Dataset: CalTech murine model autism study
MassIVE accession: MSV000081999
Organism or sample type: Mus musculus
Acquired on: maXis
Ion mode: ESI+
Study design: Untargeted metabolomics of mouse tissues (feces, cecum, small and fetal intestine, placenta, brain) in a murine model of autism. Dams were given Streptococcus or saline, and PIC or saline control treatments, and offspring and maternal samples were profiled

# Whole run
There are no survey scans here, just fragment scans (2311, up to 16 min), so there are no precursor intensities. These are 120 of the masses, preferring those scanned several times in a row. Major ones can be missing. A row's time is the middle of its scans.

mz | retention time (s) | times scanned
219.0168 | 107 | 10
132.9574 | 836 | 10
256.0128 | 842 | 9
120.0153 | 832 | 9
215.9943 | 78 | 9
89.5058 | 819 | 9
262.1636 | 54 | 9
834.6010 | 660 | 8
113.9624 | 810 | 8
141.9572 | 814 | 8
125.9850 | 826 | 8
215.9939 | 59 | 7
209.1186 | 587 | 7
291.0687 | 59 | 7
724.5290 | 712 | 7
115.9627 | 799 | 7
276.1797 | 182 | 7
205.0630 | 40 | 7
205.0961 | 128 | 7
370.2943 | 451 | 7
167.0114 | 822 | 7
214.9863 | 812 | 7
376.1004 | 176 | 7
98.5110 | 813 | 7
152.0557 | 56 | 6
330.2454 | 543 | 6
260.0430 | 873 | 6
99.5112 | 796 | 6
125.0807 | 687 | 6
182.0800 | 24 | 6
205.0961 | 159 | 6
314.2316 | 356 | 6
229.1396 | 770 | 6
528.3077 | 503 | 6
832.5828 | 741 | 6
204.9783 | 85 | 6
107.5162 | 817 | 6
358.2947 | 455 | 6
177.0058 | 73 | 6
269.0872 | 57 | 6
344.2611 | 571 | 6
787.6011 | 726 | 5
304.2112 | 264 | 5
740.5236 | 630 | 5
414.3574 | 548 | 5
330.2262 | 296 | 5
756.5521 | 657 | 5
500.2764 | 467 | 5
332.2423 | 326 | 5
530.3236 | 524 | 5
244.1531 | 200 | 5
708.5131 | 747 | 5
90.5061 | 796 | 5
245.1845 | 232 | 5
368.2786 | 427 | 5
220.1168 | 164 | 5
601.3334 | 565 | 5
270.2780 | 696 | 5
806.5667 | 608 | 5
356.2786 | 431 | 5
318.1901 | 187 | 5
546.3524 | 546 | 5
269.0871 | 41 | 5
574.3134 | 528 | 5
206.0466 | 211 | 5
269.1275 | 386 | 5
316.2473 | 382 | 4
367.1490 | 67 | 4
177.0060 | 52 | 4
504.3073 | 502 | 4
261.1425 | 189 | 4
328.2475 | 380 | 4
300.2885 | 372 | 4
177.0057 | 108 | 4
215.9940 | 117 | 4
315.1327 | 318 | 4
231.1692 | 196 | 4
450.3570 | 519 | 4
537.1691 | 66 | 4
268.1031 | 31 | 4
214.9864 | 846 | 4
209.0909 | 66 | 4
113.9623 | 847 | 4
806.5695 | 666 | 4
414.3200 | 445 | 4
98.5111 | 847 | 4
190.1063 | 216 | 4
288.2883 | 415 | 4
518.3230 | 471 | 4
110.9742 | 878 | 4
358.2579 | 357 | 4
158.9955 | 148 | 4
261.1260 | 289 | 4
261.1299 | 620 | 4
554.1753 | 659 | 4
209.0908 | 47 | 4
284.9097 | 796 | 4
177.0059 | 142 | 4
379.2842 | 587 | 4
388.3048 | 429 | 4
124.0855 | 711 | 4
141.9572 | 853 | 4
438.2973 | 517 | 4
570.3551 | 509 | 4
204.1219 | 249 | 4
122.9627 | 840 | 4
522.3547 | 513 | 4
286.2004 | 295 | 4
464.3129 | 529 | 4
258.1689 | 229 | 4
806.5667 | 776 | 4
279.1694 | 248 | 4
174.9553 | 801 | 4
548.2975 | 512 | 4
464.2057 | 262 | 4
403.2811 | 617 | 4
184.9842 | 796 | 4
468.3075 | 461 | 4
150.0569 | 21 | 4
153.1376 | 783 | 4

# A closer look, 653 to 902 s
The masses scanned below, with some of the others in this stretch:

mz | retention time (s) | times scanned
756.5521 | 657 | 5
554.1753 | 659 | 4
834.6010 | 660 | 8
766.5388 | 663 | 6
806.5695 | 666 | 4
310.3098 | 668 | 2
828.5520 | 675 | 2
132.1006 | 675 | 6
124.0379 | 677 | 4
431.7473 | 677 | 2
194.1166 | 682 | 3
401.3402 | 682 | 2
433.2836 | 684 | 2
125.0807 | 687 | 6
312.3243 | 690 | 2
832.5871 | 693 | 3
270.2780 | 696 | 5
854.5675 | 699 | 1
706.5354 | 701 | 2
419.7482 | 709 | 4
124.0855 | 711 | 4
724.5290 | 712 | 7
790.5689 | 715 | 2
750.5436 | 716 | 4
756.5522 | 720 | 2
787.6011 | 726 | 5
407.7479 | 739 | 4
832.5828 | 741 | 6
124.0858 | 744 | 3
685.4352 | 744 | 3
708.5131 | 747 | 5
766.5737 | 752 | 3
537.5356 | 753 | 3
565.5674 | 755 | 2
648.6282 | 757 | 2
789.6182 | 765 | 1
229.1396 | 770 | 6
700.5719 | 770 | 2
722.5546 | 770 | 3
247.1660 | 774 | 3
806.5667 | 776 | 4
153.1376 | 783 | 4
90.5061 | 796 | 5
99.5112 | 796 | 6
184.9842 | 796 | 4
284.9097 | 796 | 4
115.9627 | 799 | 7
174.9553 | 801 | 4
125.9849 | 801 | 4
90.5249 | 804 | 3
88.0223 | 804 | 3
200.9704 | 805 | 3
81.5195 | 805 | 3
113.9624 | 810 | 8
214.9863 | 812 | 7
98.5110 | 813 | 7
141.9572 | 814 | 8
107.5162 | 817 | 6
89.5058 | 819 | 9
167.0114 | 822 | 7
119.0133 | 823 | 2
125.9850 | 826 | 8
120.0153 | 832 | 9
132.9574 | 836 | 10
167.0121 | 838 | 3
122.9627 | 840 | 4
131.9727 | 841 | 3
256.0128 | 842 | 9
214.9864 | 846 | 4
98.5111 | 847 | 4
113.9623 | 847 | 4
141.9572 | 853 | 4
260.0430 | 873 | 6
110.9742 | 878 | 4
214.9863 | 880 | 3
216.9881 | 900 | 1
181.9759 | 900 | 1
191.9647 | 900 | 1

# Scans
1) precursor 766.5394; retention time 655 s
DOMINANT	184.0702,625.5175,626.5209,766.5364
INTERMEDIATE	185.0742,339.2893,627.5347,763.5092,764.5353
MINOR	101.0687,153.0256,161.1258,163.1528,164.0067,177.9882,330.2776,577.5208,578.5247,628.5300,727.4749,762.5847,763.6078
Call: Ion formula probably C43H77NO8P+. Confidence 0.88. Class: Glycerophospholipids.
Annotated peaks:
  766.5364 C43H77NO8P+ (precursor)
  626.5209 C37H73NO4P+
  625.5175 C41H69O4+
  330.2776 C22H36NO+
  177.9882 C4H5NO5P+

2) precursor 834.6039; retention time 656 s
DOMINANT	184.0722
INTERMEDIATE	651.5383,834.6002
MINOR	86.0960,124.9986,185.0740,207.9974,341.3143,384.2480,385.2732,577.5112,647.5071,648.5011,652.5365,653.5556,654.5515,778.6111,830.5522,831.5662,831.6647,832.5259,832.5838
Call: [M+H]+ of PC 40:6, C48H84NO8P. Confidence 0.94.
Annotated peaks:
  834.6002 C48H85NO8P+ (precursor)
  184.0722 C5H15NO4P+

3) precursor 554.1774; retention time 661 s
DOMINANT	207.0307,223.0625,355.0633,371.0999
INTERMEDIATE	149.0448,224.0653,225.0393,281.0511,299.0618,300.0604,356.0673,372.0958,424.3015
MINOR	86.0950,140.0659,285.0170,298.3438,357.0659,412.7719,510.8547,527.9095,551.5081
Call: Small ions: 86.0950 C5H12N+.

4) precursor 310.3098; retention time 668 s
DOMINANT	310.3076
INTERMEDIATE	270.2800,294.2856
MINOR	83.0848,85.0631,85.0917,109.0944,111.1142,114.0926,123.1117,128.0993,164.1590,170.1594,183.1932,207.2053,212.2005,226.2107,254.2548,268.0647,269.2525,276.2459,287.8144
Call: Ion formula probably C20H40NO+.

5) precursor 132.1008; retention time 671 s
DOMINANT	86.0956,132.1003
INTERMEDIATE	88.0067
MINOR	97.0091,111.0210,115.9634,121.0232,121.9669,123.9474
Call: [M+H]+ of C6H13NO2; a weak lead is Leucine, CC(C)CC(N)C(=O)O or something close to it. Confidence 0.62. Class: Carboxylic acids and derivatives. This scan alone may not settle the call.
Annotated peaks:
  132.1003 C6H14NO2+ (precursor)
  86.0956 C5H12N+

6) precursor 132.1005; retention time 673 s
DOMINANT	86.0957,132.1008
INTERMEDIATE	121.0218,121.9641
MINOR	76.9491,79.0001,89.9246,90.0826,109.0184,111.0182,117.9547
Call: Ion C6H14NO2+, likely [M+H]+ of C6H13NO2; structure open. This scan alone may not settle the call. Confidence 0.72.
Annotated peaks:
  132.1008 C6H14NO2+ (precursor)
  86.0957 C5H12N+
Possible structures for C6H13NO2 [M+H]+ (probability):
  Leucine, CC(C)CC(N)C(=O)O, p=45%
  Isoleucine, CCC(C)C(N)C(=O)O, p=6%
  none of these, p=49%

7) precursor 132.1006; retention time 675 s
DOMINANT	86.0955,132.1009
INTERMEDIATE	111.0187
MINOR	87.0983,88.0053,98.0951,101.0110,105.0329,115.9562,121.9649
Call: [M+H]+ of C6H13NO2; a weak lead is Leucine, CC(C)CC(N)C(=O)O or something close to it. Confidence 0.55. Class: Carboxylic acids and derivatives. This scan alone may not settle the call.
Annotated peaks:
  132.1009 C6H14NO2+ (precursor)
  86.0955 C5H12N+

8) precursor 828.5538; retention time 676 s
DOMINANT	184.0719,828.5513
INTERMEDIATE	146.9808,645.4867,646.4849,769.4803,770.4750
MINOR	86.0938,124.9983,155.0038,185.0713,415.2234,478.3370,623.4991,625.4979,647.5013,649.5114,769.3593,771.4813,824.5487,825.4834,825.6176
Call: Ion formula probably C46H80NNaO8P+. Confidence 0.89. Class: Glycerophospholipids.
Annotated peaks:
  828.5513 C46H80NNaO8P+ (precursor)
  771.4813 C43H73NaO8P+
  770.4750 C43H72NaO8P+•
  647.5013 C43H67O4+
  645.4867 C43H65O4+
  146.9808 C2H5NaO4P+

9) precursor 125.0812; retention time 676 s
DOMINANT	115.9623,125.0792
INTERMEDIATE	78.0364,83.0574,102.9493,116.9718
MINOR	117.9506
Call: Ion formula probably C5H9N4+. This scan alone may not settle the call.

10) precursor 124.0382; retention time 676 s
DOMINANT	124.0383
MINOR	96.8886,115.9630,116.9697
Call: Ion formula probably C6H6NO2+. This scan alone may not settle the call.

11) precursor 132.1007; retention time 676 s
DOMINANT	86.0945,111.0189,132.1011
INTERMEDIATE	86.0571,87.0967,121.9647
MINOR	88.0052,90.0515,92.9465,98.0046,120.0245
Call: [M+H]+ of C6H13NO2; a weak lead is Leucine, CC(C)CC(N)C(=O)O or something close to it. Confidence 0.59. Class: Carboxylic acids and derivatives. This scan alone may not settle the call.
Annotated peaks:
  132.1011 C6H14NO2+ (precursor)
  86.0945 C5H12N+

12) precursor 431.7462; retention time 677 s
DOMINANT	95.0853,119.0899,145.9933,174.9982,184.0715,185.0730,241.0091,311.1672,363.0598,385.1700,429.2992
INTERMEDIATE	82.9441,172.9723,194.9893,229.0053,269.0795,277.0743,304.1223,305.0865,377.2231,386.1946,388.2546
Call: Small ions: 95.0853 C7H11+.

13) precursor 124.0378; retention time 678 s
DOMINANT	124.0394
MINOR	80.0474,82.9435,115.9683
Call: Ion formula probably C6H6NO2+. This scan alone may not settle the call.

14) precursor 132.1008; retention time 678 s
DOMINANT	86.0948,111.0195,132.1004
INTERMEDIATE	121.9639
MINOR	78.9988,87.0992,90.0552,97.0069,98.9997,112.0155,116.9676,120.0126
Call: Ion C6H14NO2+, likely [M+H]+ of C6H13NO2; structure open. Confidence 0.90. Class: Carboxylic acids and derivatives. This scan alone may not settle the call.
Annotated peaks:
  132.1004 C6H14NO2+ (precursor)
  90.0552 C3H8NO2+
  86.0948 C5H12N+
Possible structures for C6H13NO2 [M+H]+ (probability):
  Leucine, CC(C)CC(N)C(=O)O, p=16%
  Isoleucine, CCC(C)C(N)C(=O)O, p=3%
  none of these, p=81%

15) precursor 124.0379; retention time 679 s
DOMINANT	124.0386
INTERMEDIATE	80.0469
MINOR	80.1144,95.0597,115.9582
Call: Ion formula probably C6H6NO2+. This scan alone may not settle the call.

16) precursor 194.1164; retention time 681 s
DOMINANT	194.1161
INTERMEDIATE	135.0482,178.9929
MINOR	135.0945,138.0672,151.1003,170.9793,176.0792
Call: Ion formula probably C11H16NO2+.

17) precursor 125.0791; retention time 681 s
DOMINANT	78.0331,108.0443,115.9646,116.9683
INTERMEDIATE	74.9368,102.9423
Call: Not annotated.

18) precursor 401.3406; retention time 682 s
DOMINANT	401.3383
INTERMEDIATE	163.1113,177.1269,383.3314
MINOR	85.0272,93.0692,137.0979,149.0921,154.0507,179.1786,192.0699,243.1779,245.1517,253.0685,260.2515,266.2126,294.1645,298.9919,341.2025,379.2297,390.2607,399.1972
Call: Ion formula C27H45O2+; adduct and structure open.

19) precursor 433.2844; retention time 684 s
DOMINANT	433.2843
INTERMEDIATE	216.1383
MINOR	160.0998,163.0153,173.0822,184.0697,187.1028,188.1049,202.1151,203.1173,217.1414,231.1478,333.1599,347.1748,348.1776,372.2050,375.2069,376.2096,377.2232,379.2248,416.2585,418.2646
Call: Ion formula probably C28H37N2O2+. This scan alone may not settle the call.

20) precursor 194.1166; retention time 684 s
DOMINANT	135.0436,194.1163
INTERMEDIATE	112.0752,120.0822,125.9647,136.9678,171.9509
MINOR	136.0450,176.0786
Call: Ion C11H16NO2+, likely [M+H]+ of C11H15NO2; structure open. Confidence 0.92.
Annotated peaks:
  194.1163 C11H16NO2+ (precursor)
  135.0436 C8H7O2+
  112.0752 C6H10NO+
Possible structures for C11H15NO2 [M+H]+ (probability):
  CNC(C)Cc1cccc(C(=O)O)c1 (in silico), p=14%
  none of these, p=86%

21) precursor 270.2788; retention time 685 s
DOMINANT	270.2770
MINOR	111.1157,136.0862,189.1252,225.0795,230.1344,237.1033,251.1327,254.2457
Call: Ion formula probably C17H36NO+. This scan alone may not settle the call.

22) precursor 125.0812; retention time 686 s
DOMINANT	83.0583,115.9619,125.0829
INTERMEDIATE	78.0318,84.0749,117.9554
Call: Ion formula probably C5H9N4+. This scan alone may not settle the call.

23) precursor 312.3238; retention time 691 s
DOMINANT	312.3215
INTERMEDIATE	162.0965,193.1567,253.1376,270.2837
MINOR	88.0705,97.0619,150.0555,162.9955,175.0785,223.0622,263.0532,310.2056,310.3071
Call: Ion formula probably C20H42NO+. This scan alone may not settle the call.

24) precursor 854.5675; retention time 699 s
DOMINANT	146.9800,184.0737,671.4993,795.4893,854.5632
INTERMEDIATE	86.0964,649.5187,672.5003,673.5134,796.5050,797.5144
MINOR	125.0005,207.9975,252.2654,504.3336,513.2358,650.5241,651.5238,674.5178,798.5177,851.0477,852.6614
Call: Ion C48H82NNaO8P+, likely [M+Na]+ of C48H82NO8P; structure open. Confidence 0.91. Class: Glycerophospholipids.
Annotated peaks:
  854.5632 C48H82NNaO8P+ (precursor)
  795.4893 C45H73NaO8P+
  513.2358 C27H39NaO6P+
  252.2654 C17H34N+
  146.9800 C2H5NaO4P+
  86.0964 C5H12N+

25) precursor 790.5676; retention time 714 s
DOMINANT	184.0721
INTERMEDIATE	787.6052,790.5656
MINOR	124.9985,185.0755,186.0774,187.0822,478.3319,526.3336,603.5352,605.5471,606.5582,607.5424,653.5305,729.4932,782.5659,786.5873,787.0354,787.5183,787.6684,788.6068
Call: [M+H]+ of PC O-38:7, C46H80NO7P (rule-based lipid annotation).
Annotated peaks:
  790.5656 C46H81NO7P+ (precursor)
  605.5471 C39H73O4+
  184.0721 C5H15NO4P+

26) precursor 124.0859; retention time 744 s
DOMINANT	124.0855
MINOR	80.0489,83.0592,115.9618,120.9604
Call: Ion formula C6H10N3+; adduct and structure open. Confidence 0.92.
Annotated peaks:
  124.0855 C6H10N3+ (precursor)
  83.0592 C4H7N2+
  80.0489 C5H6N+

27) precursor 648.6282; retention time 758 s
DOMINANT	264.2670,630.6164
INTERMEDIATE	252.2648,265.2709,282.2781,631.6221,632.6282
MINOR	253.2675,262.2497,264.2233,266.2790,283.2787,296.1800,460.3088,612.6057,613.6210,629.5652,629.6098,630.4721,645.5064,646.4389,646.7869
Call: Fragments are those of a ceramide. Mass fits Cer 18:1;O2/24:1, C42H81NO3, as [M+H]+.
Annotated peaks:
  630.6164 C42H80NO2+
  282.2781 C18H36NO+
  264.2670 C18H34N+
  262.2497 C18H32N+
  252.2648 C17H34N+

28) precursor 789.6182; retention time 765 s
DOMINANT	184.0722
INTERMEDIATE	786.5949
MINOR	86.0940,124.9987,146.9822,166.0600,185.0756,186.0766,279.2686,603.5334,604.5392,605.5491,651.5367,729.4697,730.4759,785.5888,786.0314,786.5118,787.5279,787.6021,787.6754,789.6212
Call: Tentatively the lipid PC 36:1 (C44H86NO8P, [M+H]+). The selected precursor is its M+1 isotope peak. Confidence 0.69.

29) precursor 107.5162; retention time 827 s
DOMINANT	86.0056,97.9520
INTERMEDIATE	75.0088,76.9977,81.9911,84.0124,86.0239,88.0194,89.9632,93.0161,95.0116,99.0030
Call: No annotation.

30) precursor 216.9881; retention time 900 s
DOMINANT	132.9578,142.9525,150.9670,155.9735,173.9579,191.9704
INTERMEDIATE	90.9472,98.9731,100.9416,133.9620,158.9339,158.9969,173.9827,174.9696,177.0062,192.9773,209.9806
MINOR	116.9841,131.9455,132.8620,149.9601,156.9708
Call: Likely inorganic or metal-containing ion. Confidence 0.80.

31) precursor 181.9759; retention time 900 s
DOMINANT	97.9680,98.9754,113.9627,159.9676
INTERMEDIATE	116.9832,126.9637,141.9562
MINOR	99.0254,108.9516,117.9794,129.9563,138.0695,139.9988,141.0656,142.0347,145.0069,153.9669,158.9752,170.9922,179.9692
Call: Tentative formulas, best first: C5H6Cl2NO2+, score 0.10.

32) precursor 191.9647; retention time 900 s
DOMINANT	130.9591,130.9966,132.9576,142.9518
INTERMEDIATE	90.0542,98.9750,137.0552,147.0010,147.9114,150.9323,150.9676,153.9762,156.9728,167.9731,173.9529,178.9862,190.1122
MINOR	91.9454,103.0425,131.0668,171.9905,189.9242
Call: Neutral losses: H2O to 173.9529.

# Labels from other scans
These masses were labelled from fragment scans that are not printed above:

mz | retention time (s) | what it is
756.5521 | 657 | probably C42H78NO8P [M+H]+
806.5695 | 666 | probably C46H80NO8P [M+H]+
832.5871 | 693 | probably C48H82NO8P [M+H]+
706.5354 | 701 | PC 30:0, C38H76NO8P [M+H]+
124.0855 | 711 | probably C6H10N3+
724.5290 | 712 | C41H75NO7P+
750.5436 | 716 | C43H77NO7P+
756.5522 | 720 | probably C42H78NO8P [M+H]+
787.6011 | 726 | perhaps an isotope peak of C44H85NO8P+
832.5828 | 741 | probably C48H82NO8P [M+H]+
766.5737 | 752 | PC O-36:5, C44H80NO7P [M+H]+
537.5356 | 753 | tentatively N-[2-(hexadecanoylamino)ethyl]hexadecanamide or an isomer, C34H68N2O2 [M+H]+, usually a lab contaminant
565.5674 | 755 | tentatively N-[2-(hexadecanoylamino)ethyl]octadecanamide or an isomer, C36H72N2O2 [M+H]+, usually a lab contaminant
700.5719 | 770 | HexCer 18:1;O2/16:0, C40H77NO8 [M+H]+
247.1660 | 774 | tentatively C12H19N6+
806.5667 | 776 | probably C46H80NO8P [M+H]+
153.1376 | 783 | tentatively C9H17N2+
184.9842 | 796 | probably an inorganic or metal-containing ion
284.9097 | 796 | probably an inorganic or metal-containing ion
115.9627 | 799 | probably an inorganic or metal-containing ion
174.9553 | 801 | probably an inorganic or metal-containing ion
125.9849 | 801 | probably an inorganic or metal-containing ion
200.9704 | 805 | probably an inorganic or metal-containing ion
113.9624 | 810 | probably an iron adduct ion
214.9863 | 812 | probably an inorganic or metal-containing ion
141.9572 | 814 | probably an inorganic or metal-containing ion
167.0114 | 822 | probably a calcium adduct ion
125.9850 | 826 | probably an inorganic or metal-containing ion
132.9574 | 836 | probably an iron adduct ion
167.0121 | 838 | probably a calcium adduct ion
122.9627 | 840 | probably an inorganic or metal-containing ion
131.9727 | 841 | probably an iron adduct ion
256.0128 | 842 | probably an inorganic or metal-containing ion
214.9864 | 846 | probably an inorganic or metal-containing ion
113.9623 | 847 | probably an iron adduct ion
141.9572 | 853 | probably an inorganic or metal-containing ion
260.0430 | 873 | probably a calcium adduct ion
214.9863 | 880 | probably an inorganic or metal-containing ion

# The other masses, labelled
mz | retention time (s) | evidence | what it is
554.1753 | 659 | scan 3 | unassigned
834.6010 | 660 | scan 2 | PC 40:6, C48H84NO8P [M+H]+
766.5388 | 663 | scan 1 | tentatively C43H77NO8P+
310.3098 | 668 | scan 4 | tentatively C20H40NO+
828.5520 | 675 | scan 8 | tentatively C46H80NNaO8P+
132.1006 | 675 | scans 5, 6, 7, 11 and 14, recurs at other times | tentatively Leucine or an isomer, C6H13NO2 [M+H]+ (perhaps background, or a peak's tail)
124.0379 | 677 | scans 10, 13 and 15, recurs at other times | tentatively C6H6NO2+ (perhaps background, or a peak's tail)
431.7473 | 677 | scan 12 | unassigned
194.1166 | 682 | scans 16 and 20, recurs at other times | probably C11H15NO2 [M+H]+ (perhaps background, or a peak's tail)
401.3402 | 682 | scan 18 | probably C27H45O2+
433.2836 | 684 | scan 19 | tentatively C28H37N2O2+
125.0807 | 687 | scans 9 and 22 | tentatively C5H9N4+
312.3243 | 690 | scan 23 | tentatively C20H42NO+
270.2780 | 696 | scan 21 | tentatively C17H36NO+
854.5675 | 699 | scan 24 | probably C48H82NO8P [M+Na]+
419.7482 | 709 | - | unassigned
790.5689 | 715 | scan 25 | PC O-38:7, C46H80NO7P [M+H]+
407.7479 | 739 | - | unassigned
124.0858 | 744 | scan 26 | C6H10N3+
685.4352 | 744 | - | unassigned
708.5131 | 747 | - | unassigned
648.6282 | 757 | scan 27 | Cer 18:1;O2/24:1, C42H81NO3 [M+H]+
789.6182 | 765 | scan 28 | perhaps an isotope peak of C44H87NO8P+
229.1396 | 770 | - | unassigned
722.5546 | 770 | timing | probably [M+Na]+ of the molecule that gives 700.5719 (HexCer 18:1;O2/16:0)
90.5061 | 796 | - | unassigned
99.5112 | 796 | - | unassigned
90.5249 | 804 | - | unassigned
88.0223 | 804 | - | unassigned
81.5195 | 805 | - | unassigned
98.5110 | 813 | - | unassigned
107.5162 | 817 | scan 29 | unassigned
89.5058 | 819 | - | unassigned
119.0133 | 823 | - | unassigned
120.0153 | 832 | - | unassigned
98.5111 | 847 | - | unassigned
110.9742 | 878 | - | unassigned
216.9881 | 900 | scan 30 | probably an inorganic or metal-containing ion
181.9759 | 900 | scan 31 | unassigned
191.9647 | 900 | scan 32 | unassigned

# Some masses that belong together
- At 770 s, 2 masses probably come from one molecule, HexCer 18:1;O2/16:0 (C40H77NO8): 700.5719 [M+H]+ and 722.5546 [M+Na]+.